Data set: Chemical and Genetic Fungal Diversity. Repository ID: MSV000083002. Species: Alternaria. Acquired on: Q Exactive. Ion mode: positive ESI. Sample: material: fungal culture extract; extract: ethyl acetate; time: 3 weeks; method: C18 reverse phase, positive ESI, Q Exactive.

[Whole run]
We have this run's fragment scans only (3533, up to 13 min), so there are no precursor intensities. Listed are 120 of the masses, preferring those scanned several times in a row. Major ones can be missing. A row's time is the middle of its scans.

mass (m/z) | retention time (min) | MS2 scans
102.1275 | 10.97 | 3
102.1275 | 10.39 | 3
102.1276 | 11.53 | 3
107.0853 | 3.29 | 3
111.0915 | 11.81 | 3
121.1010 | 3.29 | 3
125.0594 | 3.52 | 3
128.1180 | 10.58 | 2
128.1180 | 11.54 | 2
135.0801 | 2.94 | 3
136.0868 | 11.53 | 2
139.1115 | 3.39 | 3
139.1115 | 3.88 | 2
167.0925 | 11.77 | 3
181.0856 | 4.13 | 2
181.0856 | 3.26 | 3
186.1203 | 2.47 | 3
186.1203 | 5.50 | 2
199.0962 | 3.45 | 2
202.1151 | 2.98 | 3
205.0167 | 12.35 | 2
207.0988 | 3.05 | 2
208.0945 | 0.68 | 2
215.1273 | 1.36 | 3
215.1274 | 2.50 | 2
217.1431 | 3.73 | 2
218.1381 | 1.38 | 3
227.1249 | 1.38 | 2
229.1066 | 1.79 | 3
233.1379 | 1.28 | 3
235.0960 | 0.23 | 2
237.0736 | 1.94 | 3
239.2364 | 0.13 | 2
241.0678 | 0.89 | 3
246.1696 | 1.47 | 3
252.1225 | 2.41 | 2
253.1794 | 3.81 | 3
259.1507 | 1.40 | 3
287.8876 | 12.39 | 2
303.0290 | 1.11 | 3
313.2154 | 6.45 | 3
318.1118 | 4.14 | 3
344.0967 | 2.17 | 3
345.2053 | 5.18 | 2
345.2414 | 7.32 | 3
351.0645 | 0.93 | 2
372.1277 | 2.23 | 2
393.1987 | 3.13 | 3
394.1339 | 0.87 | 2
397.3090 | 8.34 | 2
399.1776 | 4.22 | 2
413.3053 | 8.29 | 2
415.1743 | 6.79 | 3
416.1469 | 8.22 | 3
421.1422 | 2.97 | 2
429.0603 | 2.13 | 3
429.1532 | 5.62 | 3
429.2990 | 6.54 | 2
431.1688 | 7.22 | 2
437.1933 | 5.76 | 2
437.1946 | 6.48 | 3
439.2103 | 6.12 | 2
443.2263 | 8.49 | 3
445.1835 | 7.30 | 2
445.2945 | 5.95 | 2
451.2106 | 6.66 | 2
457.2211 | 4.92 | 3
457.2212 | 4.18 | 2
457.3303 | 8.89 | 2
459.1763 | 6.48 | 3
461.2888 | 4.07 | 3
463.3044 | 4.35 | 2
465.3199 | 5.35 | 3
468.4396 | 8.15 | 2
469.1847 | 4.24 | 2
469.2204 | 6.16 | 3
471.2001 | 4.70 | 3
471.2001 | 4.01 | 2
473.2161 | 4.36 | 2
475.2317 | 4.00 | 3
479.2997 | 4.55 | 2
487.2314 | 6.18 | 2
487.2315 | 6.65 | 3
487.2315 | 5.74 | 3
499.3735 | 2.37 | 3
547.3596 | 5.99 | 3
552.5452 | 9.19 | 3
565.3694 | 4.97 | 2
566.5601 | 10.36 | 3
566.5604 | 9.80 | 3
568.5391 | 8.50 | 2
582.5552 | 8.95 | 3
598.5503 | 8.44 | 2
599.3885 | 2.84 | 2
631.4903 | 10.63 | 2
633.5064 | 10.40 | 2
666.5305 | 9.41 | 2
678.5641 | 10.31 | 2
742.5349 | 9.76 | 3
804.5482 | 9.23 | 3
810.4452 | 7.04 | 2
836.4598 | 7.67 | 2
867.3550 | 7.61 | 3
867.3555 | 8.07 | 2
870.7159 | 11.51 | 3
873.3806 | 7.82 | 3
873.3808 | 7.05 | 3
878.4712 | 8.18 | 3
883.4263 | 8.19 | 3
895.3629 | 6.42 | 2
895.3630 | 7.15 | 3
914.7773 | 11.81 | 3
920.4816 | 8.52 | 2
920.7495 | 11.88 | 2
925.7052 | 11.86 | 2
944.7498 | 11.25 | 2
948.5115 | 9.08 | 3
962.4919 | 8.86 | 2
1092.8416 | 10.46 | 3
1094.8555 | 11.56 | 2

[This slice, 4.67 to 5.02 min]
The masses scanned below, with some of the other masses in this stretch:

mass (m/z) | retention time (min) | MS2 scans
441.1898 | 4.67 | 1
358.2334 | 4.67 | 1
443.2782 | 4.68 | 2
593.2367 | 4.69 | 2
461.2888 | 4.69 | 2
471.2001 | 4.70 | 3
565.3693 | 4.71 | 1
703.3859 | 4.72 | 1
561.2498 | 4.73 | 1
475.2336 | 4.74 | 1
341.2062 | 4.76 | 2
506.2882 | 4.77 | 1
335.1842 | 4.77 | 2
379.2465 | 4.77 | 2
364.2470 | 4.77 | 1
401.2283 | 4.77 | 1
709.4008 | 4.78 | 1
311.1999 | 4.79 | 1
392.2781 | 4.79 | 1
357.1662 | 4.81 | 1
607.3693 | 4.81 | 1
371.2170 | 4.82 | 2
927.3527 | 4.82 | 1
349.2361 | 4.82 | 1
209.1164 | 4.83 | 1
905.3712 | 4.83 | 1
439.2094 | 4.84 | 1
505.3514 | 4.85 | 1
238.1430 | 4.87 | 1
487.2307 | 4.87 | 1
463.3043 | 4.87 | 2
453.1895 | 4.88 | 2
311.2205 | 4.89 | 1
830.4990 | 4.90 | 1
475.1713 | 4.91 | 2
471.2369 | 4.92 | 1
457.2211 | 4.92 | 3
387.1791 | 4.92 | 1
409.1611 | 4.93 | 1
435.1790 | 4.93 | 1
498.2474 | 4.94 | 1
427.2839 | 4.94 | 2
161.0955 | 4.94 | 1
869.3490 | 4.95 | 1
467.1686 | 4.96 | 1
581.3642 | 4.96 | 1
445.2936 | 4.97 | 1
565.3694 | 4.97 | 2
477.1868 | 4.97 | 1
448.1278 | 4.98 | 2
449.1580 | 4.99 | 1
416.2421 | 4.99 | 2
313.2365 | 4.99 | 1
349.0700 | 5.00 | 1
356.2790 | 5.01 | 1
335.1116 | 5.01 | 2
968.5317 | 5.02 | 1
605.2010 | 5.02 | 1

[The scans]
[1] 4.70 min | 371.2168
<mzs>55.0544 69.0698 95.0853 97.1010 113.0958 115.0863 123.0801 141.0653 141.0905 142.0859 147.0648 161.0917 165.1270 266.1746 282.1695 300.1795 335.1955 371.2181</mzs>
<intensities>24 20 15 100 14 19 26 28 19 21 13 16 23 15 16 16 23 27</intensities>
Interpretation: Precursor loses 2 H2O to 335.1955. Tentative formulas, best first: C18H31N2O6+, score 0.79. Top candidate: [M+H]+ of C18H30N2O6. Under C18H31N2O6+: fragments: 335.1955 C18H27N2O4+, 300.1795 C15H26NO5+, 282.1695 C15H24NO4+, 266.1746 C15H24NO3+, 165.1270 C11H17O+, 161.0917 C6H13N2O3+, 147.0648 C6H11O4+, 142.0859 C7H12NO2+, 141.0905 C8H13O2+, 141.0653 C6H9N2O2+, 123.0801 C8H11O+, 115.0863 C5H11N2O+, 113.0958 C7H13O+, 97.1010 C7H13+, 95.0853 C7H11+, 69.0698 C5H9+, 55.0544 C4H7+.

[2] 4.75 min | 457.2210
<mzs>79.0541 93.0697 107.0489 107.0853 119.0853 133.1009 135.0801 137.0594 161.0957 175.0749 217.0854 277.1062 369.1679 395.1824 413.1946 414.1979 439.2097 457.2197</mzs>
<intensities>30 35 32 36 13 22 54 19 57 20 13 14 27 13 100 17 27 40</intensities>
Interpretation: Composition C26H33O7+; not identified further.
Annotated peaks:
457.2197 precursor
439.2097 C26H31O6+ loss of H2O
413.1946 C24H29O6+ loss of C2H4O
369.1679 C22H25O5+ loss of C4H8O2
277.1062 C15H17O5+
217.0854 C13H13O3+
175.0749 C11H11O2+
161.0957 C11H13O+
137.0594 C8H9O2+
135.0801 C9H11O+
133.1009 C10H13+
119.0853 C9H11+
107.0853 C8H11+
107.0489 C7H7O+
93.0697 C7H9+
79.0541 C6H7+

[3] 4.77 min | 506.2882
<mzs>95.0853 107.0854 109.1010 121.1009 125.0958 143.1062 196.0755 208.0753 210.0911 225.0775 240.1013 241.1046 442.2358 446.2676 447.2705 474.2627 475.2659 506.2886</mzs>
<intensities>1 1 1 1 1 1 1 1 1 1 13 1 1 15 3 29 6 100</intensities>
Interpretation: Best ion formula, uncertain: C31H40NO5+.
Annotated peaks:
506.2886 precursor
474.2627 C30H36NO4+ loss of CH4O
446.2676 C29H36NO3+ loss of C2H4O2
240.1013 C15H14NO2+
208.0753 C14H10NO+
Ranked candidates for C31H39NO5 [M+H]+:
Telapristone acetate, COCC(=O)C1(OC(C)=O)CCC2C3CCC4=CC(=O)CCC4=C3C(c3ccc(N(C)C)cc3)CC21C, p=0.28
none of these, p=0.72

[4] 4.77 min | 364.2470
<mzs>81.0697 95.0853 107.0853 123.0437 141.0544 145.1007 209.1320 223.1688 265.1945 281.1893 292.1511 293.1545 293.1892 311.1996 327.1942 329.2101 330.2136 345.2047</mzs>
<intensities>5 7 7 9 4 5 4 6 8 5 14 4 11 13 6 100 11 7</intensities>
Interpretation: Ion C21H34NO4+, likely [M+NH4]+ of C21H30O4; structure open.
Annotated peaks:
329.2101 C21H29O3+ loss of H2O + NH3
311.1996 C21H27O2+ loss of 2 H2O + NH3
293.1892 C21H25O+
281.1893 C20H25O+
265.1945 C20H25+
223.1688 C14H23O2+
145.1007 C11H13+
141.0544 C7H9O3+
123.0437 C7H7O2+
107.0853 C8H11+
95.0853 C7H11+
81.0697 C6H9+
Ranked candidates for C21H30O4 [M+NH4]+:
CC12CCC(O)CC1=CCC1C2C(=O)CC2(C)C(C(=O)CO)CCC12, p=0.14
CC12CCC=CC1=CCC1C2C(O)CC2(C)C1CCC2(O)C(=O)CO, p=0.05
CC12OCC34C(O)CC5C(CC=C6CC(O)CCC65C)C3(CCC14)O2, p=0.05
none of these, p=0.76

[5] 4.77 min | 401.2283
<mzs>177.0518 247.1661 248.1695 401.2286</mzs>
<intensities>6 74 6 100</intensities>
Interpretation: Ion C22H34NaO5+, likely [M+Na]+ of C22H34O5; structure open. Class: Prenol lipids.
Annotated peaks:
401.2286 precursor
247.1661 C14H24NaO2+
177.0518 C8H10NaO3+
Ranked candidates for C22H34O5 [M+Na]+:
Tricycloalternarene 7b, COC1CCC2=C(CC3C(C(C)CCC(O)C(C)(C)O)=CCC3(C)O2)C1=O, p=0.09
Tricycloalternarene 7a, COC1CCC(=O)C2=C1OC1(C)CC=C(C(C)CCC(O)C(C)(C)O)C1C2, p=0.07
none of these, p=0.84

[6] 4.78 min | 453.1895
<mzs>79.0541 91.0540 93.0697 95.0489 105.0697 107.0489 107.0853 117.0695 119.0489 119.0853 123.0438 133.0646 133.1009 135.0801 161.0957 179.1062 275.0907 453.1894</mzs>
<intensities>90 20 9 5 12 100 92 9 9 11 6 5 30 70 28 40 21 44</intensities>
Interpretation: Best ion formula, uncertain: C26H29O7+.
Annotated peaks:
453.1894 precursor
275.0907 C15H15O5+
179.1062 C11H15O2+
161.0957 C11H13O+
135.0801 C9H11O+
133.1009 C10H13+
133.0646 C9H9O+
123.0438 C7H7O2+
119.0853 C9H11+
119.0489 C8H7O+
117.0695 C9H9+
107.0853 C8H11+
107.0489 C7H7O+
105.0697 C8H9+
95.0489 C6H7O+
93.0697 C7H9+
91.0540 C7H7+
79.0541 C6H7+

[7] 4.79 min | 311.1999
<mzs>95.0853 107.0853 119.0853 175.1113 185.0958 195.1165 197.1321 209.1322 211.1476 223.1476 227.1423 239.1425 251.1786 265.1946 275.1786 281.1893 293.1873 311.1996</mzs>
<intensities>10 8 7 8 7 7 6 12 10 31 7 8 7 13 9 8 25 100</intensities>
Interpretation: Elutes with scan 4, and together they fit one molecule, C21H30O4, as [M+NH4]+ there and [M+H-2H2O]+ here. The ion is then C21H27O2+.
Annotated peaks:
311.1996 precursor
281.1893 C20H25O+ loss of CH2O
275.1786 C21H23+ loss of 2 H2O
265.1946 C20H25+ loss of CH2O2
251.1786 C19H23+ loss of C2H4O2
239.1425 C17H19O+ loss of C4H8O
227.1423 C16H19O+ loss of C5H8O
223.1476 C17H19+ loss of C4H8O2
211.1476 C16H19+
209.1322 C16H17+
197.1321 C15H17+
195.1165 C15H15+
185.0958 C13H13O+
175.1113 C12H15O+
119.0853 C9H11+
107.0853 C8H11+
95.0853 C7H11+

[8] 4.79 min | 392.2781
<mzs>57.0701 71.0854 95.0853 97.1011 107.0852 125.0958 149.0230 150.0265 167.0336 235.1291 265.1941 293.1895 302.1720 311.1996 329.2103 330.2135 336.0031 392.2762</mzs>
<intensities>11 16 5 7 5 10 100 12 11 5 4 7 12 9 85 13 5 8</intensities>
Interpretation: Best ion formula, uncertain: C23H38NO4+.
Annotated peaks:
392.2762 precursor
329.2103 C21H29O3+
311.1996 C21H27O2+
293.1895 C21H25O+
265.1941 C20H25+
167.0336 C8H7O4+
149.0230 C8H5O3+
125.0958 C8H13O+
107.0852 C8H11+
97.1011 C7H13+
95.0853 C7H11+
71.0854 C5H11+
57.0701 C4H9+

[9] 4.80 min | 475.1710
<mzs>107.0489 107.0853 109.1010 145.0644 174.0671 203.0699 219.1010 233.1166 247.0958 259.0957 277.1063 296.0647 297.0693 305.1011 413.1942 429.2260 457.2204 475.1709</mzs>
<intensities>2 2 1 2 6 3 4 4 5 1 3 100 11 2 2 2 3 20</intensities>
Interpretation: Best ion formula, uncertain: C26H28NaO7+.
Annotated peaks:
475.1709 precursor
296.0647 C15H13NaO5+•
247.0958 C14H15O4+
233.1166 C14H17O3+
219.1010 C13H15O3+

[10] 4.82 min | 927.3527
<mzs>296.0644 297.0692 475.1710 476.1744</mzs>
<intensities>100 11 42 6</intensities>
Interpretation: Best ion formula, uncertain: C52H56NaO14+.
Annotated peaks:
475.1710 C26H28NaO7+
296.0644 C15H13NaO5+•

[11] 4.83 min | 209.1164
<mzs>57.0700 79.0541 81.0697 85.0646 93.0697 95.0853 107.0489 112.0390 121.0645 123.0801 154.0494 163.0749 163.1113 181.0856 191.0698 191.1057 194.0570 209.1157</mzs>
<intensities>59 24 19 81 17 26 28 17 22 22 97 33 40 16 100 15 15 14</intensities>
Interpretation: Composition C12H17O3+; not identified further.
Annotated peaks:
209.1157 precursor
191.1057 C12H15O2+ loss of H2O
181.0856 C10H13O3+ loss of C2H4
163.1113 C11H15O+ loss of CH2O2
163.0749 C10H11O2+ loss of C2H6O
123.0801 C8H11O+ loss of C4H6O2
121.0645 C8H9O+ loss of C4H8O2
107.0489 C7H7O+
95.0853 C7H11+
93.0697 C7H9+
85.0646 C5H9O+
81.0697 C6H9+
79.0541 C6H7+
57.0700 C4H9+

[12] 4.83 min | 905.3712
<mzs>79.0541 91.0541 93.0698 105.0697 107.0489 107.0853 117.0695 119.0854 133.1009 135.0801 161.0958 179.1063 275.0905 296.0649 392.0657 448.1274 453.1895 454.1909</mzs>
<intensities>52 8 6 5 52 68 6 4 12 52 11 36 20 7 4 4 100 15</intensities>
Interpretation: Best ion formula, uncertain: C52H57O14+. This ion alone may not settle the call.
Annotated peaks:
453.1895 C26H29O7+
275.0905 C15H15O5+
179.1063 C11H15O2+
161.0958 C11H13O+
135.0801 C9H11O+
133.1009 C10H13+
117.0695 C9H9+
107.0853 C8H11+
107.0489 C7H7O+
105.0697 C8H9+
93.0698 C7H9+
91.0541 C7H7+
79.0541 C6H7+

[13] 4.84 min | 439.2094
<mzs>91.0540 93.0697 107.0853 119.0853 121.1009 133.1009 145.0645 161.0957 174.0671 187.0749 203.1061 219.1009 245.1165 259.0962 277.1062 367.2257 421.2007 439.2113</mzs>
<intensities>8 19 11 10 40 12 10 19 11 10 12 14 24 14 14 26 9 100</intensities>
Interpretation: Tentative formulas, best first: C26H31O6+, score 0.73; C18H35N2O8S+, score 0.14. Under C26H31O6+: peaks explained: 421.2007 C26H29O5+, 367.2257 C24H31O3+, 277.1062 C15H17O5+, 259.0962 C15H15O4+, 245.1165 C15H17O3+, 219.1009 C13H15O3+, 203.1061 C13H15O2+, 187.0749 C12H11O2+, 161.0957 C11H13O+, 145.0645 C10H9O+, 133.1009 C10H13+, 119.0853 C9H11+, 107.0853 C8H11+, 93.0697 C7H9+, 91.0540 C7H7+.

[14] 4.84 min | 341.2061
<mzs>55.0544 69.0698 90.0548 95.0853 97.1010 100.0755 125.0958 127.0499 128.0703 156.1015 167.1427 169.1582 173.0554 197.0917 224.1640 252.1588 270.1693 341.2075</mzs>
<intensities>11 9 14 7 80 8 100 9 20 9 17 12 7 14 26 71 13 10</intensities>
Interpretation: Best ion formula, uncertain: C17H29N2O5+.
Annotated peaks:
341.2075 precursor
270.1693 C14H24NO4+ loss of C3H5NO
252.1588 C14H22NO3+ loss of C3H7NO2
224.1640 C13H22NO2+
197.0917 C9H13N2O3+
173.0554 C6H9N2O4+
169.1582 C11H21O+
167.1427 C11H19O+
156.1015 C8H14NO2+
128.0703 C6H10NO2+
127.0499 C5H7N2O2+
125.0958 C8H13O+
100.0755 C5H10NO+
97.1010 C7H13+
95.0853 C7H11+
90.0548 C3H8NO2+
69.0698 C5H9+
55.0544 C4H7+

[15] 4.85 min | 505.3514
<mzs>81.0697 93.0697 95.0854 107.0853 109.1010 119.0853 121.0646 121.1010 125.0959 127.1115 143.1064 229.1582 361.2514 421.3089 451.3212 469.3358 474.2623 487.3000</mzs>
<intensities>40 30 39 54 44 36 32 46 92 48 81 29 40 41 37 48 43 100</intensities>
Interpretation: Composition C30H49O6+; not identified further.
Annotated peaks:
451.3212 C30H43O3+ loss of 3 H2O
421.3089 C29H41O2+
229.1582 C16H21O+
143.1064 C8H15O2+
127.1115 C8H15O+
125.0959 C8H13O+
121.0646 C8H9O+
119.0853 C9H11+
109.1010 C8H13+
107.0853 C8H11+
95.0854 C7H11+
93.0697 C7H9+
81.0697 C6H9+

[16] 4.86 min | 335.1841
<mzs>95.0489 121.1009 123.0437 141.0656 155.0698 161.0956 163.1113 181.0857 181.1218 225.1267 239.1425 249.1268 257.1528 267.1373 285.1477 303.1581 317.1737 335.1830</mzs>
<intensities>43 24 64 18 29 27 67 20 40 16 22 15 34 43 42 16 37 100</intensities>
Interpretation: Composition C19H27O5+; not identified further.
Annotated peaks:
335.1830 precursor
317.1737 C19H25O4+ loss of H2O
303.1581 C18H23O4+ loss of CH4O
285.1477 C18H21O3+
267.1373 C18H19O2+
257.1528 C17H21O2+ loss of C2H6O3
249.1268 C18H17O+
239.1425 C17H19O+
225.1267 C16H17O+
181.1218 C11H17O2+
181.0857 C10H13O3+
163.1113 C11H15O+
161.0956 C11H13O+
155.0698 C8H11O3+
123.0437 C7H7O2+
95.0489 C6H7O+

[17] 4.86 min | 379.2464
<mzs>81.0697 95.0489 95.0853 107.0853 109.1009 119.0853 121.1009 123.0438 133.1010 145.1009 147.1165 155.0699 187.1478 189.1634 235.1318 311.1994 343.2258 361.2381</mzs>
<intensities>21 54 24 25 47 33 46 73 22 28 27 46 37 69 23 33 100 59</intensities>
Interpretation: Comes out with scan 5, and the two masses fit one molecule, C22H34O5, as [M+Na]+ there and [M+H]+ here. That would make the ion C22H35O5+.
Annotated peaks:
343.2258 C22H31O3+ loss of 2 H2O
311.1994 C21H27O2+
235.1318 C14H19O3+
189.1634 C14H21+
187.1478 C14H19+
155.0699 C8H11O3+
147.1165 C11H15+
145.1009 C11H13+
133.1010 C10H13+
123.0438 C7H7O2+
119.0853 C9H11+
109.1009 C8H13+
107.0853 C8H11+
95.0853 C7H11+
95.0489 C6H7O+
81.0697 C6H9+

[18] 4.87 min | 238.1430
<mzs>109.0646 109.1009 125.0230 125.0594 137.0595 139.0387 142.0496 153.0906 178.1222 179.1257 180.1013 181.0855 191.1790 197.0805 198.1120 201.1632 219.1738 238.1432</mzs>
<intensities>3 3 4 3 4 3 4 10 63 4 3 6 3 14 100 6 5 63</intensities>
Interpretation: Composition C13H20NO3+; not identified further.
Annotated peaks:
238.1432 precursor
198.1120 C10H16NO3+ loss of C3H4
181.0855 C10H13O3+ loss of C3H7N
178.1222 C11H16NO+ loss of C2H4O2
153.0906 C9H13O2+ loss of C4H7NO
142.0496 C6H8NO3+ loss of C7H12
125.0230 C6H5O3+

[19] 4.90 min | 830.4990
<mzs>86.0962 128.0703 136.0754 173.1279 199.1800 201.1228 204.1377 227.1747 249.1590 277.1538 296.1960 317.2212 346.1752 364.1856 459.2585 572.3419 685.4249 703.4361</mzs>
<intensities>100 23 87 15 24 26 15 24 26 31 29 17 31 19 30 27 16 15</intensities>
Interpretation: Ion C42H68N7O10+, likely [M+H]+ of C42H67N7O10; structure open.
Annotated peaks:
703.4361 C36H59N6O8+
364.1856 C18H26N3O5+
346.1752 C18H24N3O4+
317.2212 C19H29N2O2+
296.1960 C15H26N3O3+
277.1538 C15H21N2O3+
249.1590 C14H21N2O2+
227.1747 C12H23N2O2+
204.1377 C13H18NO+
201.1228 C9H17N2O3+
199.1800 C11H23N2O+
173.1279 C8H17N2O2+
136.0754 C8H10NO+
128.0703 C6H10NO2+
86.0962 C5H12N+

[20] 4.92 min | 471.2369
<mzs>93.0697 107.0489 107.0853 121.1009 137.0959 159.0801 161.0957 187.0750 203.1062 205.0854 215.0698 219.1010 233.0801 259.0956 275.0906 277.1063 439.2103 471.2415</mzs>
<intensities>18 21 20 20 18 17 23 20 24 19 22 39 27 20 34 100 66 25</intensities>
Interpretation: Ion C27H35O7+, likely [M+H]+ of C27H34O7; structure open.
Annotated peaks:
471.2415 precursor
439.2103 C26H31O6+ loss of CH4O
277.1063 C15H17O5+
275.0906 C15H15O5+
259.0956 C15H15O4+
233.0801 C13H13O4+
219.1010 C13H15O3+
215.0698 C13H11O3+
205.0854 C12H13O3+
203.1062 C13H15O2+
187.0750 C12H11O2+
161.0957 C11H13O+
159.0801 C11H11O+
137.0959 C9H13O+
107.0853 C8H11+
107.0489 C7H7O+
93.0697 C7H9+

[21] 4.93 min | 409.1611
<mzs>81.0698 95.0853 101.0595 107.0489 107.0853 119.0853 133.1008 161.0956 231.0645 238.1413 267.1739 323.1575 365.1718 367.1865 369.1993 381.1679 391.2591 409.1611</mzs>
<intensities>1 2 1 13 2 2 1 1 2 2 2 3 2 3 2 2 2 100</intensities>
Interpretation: Best ion formula, uncertain: C22H26NaO6+.
Annotated peaks:
409.1611 precursor
365.1718 C21H26NaO4+ loss of CO2
267.1739 C19H23O+
231.0645 C13H11O4+
161.0956 C11H13O+
133.1008 C10H13+
119.0853 C9H11+
107.0853 C8H11+
107.0489 C7H7O+
101.0595 C5H9O2+
95.0853 C7H11+
81.0698 C6H9+

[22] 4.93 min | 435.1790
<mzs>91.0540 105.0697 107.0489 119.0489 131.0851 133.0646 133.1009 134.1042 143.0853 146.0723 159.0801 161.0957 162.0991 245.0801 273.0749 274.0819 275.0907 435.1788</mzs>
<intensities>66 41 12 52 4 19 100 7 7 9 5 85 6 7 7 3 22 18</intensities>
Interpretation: Best ion formula, uncertain: C26H27O6+.
Annotated peaks:
435.1788 precursor
275.0907 C15H15O5+
273.0749 C15H13O5+
245.0801 C14H13O4+
161.0957 C11H13O+
159.0801 C11H11O+
143.0853 C11H11+
133.1009 C10H13+
133.0646 C9H9O+
131.0851 C10H11+
119.0489 C8H7O+
107.0489 C7H7O+
105.0697 C8H9+
91.0540 C7H7+

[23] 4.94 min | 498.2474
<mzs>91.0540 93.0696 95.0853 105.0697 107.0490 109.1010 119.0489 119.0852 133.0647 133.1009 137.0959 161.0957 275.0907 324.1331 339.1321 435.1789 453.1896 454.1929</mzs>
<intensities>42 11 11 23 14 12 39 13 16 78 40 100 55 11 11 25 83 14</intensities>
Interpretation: Best ion formula, uncertain: C28H36NO7+.
Annotated peaks:
453.1896 C26H29O7+ loss of C2H7N
435.1789 C26H27O6+
275.0907 C15H15O5+
161.0957 C11H13O+
137.0959 C9H13O+
133.1009 C10H13+
133.0647 C9H9O+
119.0852 C9H11+
119.0489 C8H7O+
109.1010 C8H13+
107.0490 C7H7O+
105.0697 C8H9+
95.0853 C7H11+
93.0696 C7H9+
91.0540 C7H7+

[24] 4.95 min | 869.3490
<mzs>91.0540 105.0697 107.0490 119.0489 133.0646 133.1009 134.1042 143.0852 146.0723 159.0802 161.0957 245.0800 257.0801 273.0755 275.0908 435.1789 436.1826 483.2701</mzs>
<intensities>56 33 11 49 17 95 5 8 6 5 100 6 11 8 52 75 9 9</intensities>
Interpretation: Best ion formula, uncertain: C52H53O12+.
Annotated peaks:
435.1789 C26H27O6+
275.0908 C15H15O5+
273.0755 C15H13O5+
257.0801 C15H13O4+
245.0800 C14H13O4+
161.0957 C11H13O+
159.0802 C11H11O+
143.0852 C11H11+
133.1009 C10H13+
133.0646 C9H9O+
119.0489 C8H7O+
107.0490 C7H7O+
105.0697 C8H9+
91.0540 C7H7+

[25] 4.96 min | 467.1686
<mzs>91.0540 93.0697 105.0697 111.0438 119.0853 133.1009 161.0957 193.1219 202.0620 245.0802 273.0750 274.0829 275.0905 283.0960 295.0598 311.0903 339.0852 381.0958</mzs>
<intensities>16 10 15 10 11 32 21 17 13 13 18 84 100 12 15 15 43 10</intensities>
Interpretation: Tentative formulas, best first: C26H27O8+, score 0.89. Under C26H27O8+: assigned ions: 381.0958 C21H17O7+, 339.0852 C19H15O6+, 311.0903 C18H15O5+, 295.0598 C17H11O5+, 283.0960 C17H15O4+, 275.0905 C15H15O5+, 273.0750 C15H13O5+, 245.0802 C14H13O4+, 193.1219 C12H17O2+, 161.0957 C11H13O+, 133.1009 C10H13+, 119.0853 C9H11+, 111.0438 C6H7O2+, 105.0697 C8H9+, 93.0697 C7H9+, 91.0540 C7H7+.

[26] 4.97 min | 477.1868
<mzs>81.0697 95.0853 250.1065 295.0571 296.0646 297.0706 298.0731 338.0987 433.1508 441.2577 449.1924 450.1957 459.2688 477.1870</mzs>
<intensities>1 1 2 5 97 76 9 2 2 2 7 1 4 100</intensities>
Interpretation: Best ion formula, uncertain: C26H30NaO7+. This ion alone may not settle the call.
Annotated peaks:
477.1870 precursor
449.1924 C25H30NaO6+ loss of CO
296.0646 C15H13NaO5+•
295.0571 C15H12NaO5+

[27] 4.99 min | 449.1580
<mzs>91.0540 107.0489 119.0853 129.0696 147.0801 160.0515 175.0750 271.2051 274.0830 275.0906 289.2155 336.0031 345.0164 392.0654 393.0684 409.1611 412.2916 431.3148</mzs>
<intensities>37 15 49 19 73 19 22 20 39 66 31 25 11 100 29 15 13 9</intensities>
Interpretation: Low-mass fragments fit 129.0696 C10H9+, 119.0853 C9H11+, 107.0489 C7H7O+, 91.0540 C7H7+. Possible markers: 91.0540 (benzyl or tropylium).

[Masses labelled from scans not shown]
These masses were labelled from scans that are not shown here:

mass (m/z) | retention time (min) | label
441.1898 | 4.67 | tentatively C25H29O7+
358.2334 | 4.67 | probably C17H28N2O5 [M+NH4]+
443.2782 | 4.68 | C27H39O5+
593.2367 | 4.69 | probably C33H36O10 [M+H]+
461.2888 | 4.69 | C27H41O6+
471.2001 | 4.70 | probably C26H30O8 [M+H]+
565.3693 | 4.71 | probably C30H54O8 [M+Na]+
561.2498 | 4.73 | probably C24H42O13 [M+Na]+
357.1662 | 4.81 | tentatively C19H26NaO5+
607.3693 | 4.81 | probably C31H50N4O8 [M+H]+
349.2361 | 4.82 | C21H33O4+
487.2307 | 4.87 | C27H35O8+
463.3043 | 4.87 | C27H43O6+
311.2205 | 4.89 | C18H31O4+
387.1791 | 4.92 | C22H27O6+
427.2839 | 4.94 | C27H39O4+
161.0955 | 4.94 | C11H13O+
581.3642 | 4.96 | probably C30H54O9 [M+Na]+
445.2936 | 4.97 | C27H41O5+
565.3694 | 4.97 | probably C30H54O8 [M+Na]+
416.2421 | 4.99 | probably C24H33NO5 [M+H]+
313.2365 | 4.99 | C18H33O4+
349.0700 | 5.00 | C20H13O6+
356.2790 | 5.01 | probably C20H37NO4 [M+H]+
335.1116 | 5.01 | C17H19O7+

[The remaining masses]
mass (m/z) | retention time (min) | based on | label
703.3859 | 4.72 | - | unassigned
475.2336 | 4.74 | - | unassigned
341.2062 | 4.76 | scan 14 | tentatively C17H29N2O5+
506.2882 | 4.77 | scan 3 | tentatively C31H40NO5+
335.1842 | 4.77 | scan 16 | C19H27O5+
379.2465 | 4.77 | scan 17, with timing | probably [M+H]+ of the molecule that gives 401.2283 (C22H34O5)
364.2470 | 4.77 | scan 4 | probably C21H30O4 [M+NH4]+
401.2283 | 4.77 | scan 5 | probably C22H34O5 [M+Na]+
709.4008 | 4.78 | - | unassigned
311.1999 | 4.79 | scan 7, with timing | probably [M+H-2H2O]+ of the molecule that gives 364.2470 (C21H30O4)
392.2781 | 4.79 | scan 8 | tentatively C23H38NO4+
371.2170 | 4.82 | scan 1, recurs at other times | unassigned (perhaps background, or a peak's tail)
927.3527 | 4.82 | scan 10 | tentatively C52H56NaO14+
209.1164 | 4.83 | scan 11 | C12H17O3+
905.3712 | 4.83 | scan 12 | tentatively C52H57O14+
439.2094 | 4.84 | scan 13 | unassigned
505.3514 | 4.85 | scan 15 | C30H49O6+
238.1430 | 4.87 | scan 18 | C13H20NO3+
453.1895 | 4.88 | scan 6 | tentatively C26H29O7+
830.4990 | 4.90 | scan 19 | probably C42H67N7O10 [M+H]+
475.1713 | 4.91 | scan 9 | tentatively C26H28NaO7+
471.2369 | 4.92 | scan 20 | probably C27H34O7 [M+H]+
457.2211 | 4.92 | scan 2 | C26H33O7+
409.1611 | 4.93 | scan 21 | tentatively C22H26NaO6+
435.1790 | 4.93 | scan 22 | tentatively C26H27O6+
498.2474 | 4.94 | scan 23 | tentatively C28H36NO7+
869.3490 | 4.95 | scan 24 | tentatively C52H53O12+
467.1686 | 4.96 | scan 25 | unassigned
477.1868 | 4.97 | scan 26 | tentatively C26H30NaO7+
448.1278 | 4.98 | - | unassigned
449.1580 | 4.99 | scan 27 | unassigned
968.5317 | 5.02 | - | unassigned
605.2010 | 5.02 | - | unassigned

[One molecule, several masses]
- At 4.77 min, 2 masses probably come from one molecule, C21H30O4: 364.2470 [M+NH4]+ and 311.1999 [M+H-2H2O]+.
- At 4.77 min, 2 masses probably come from one molecule, C22H34O5: 401.2283 [M+Na]+ and 379.2465 [M+H]+.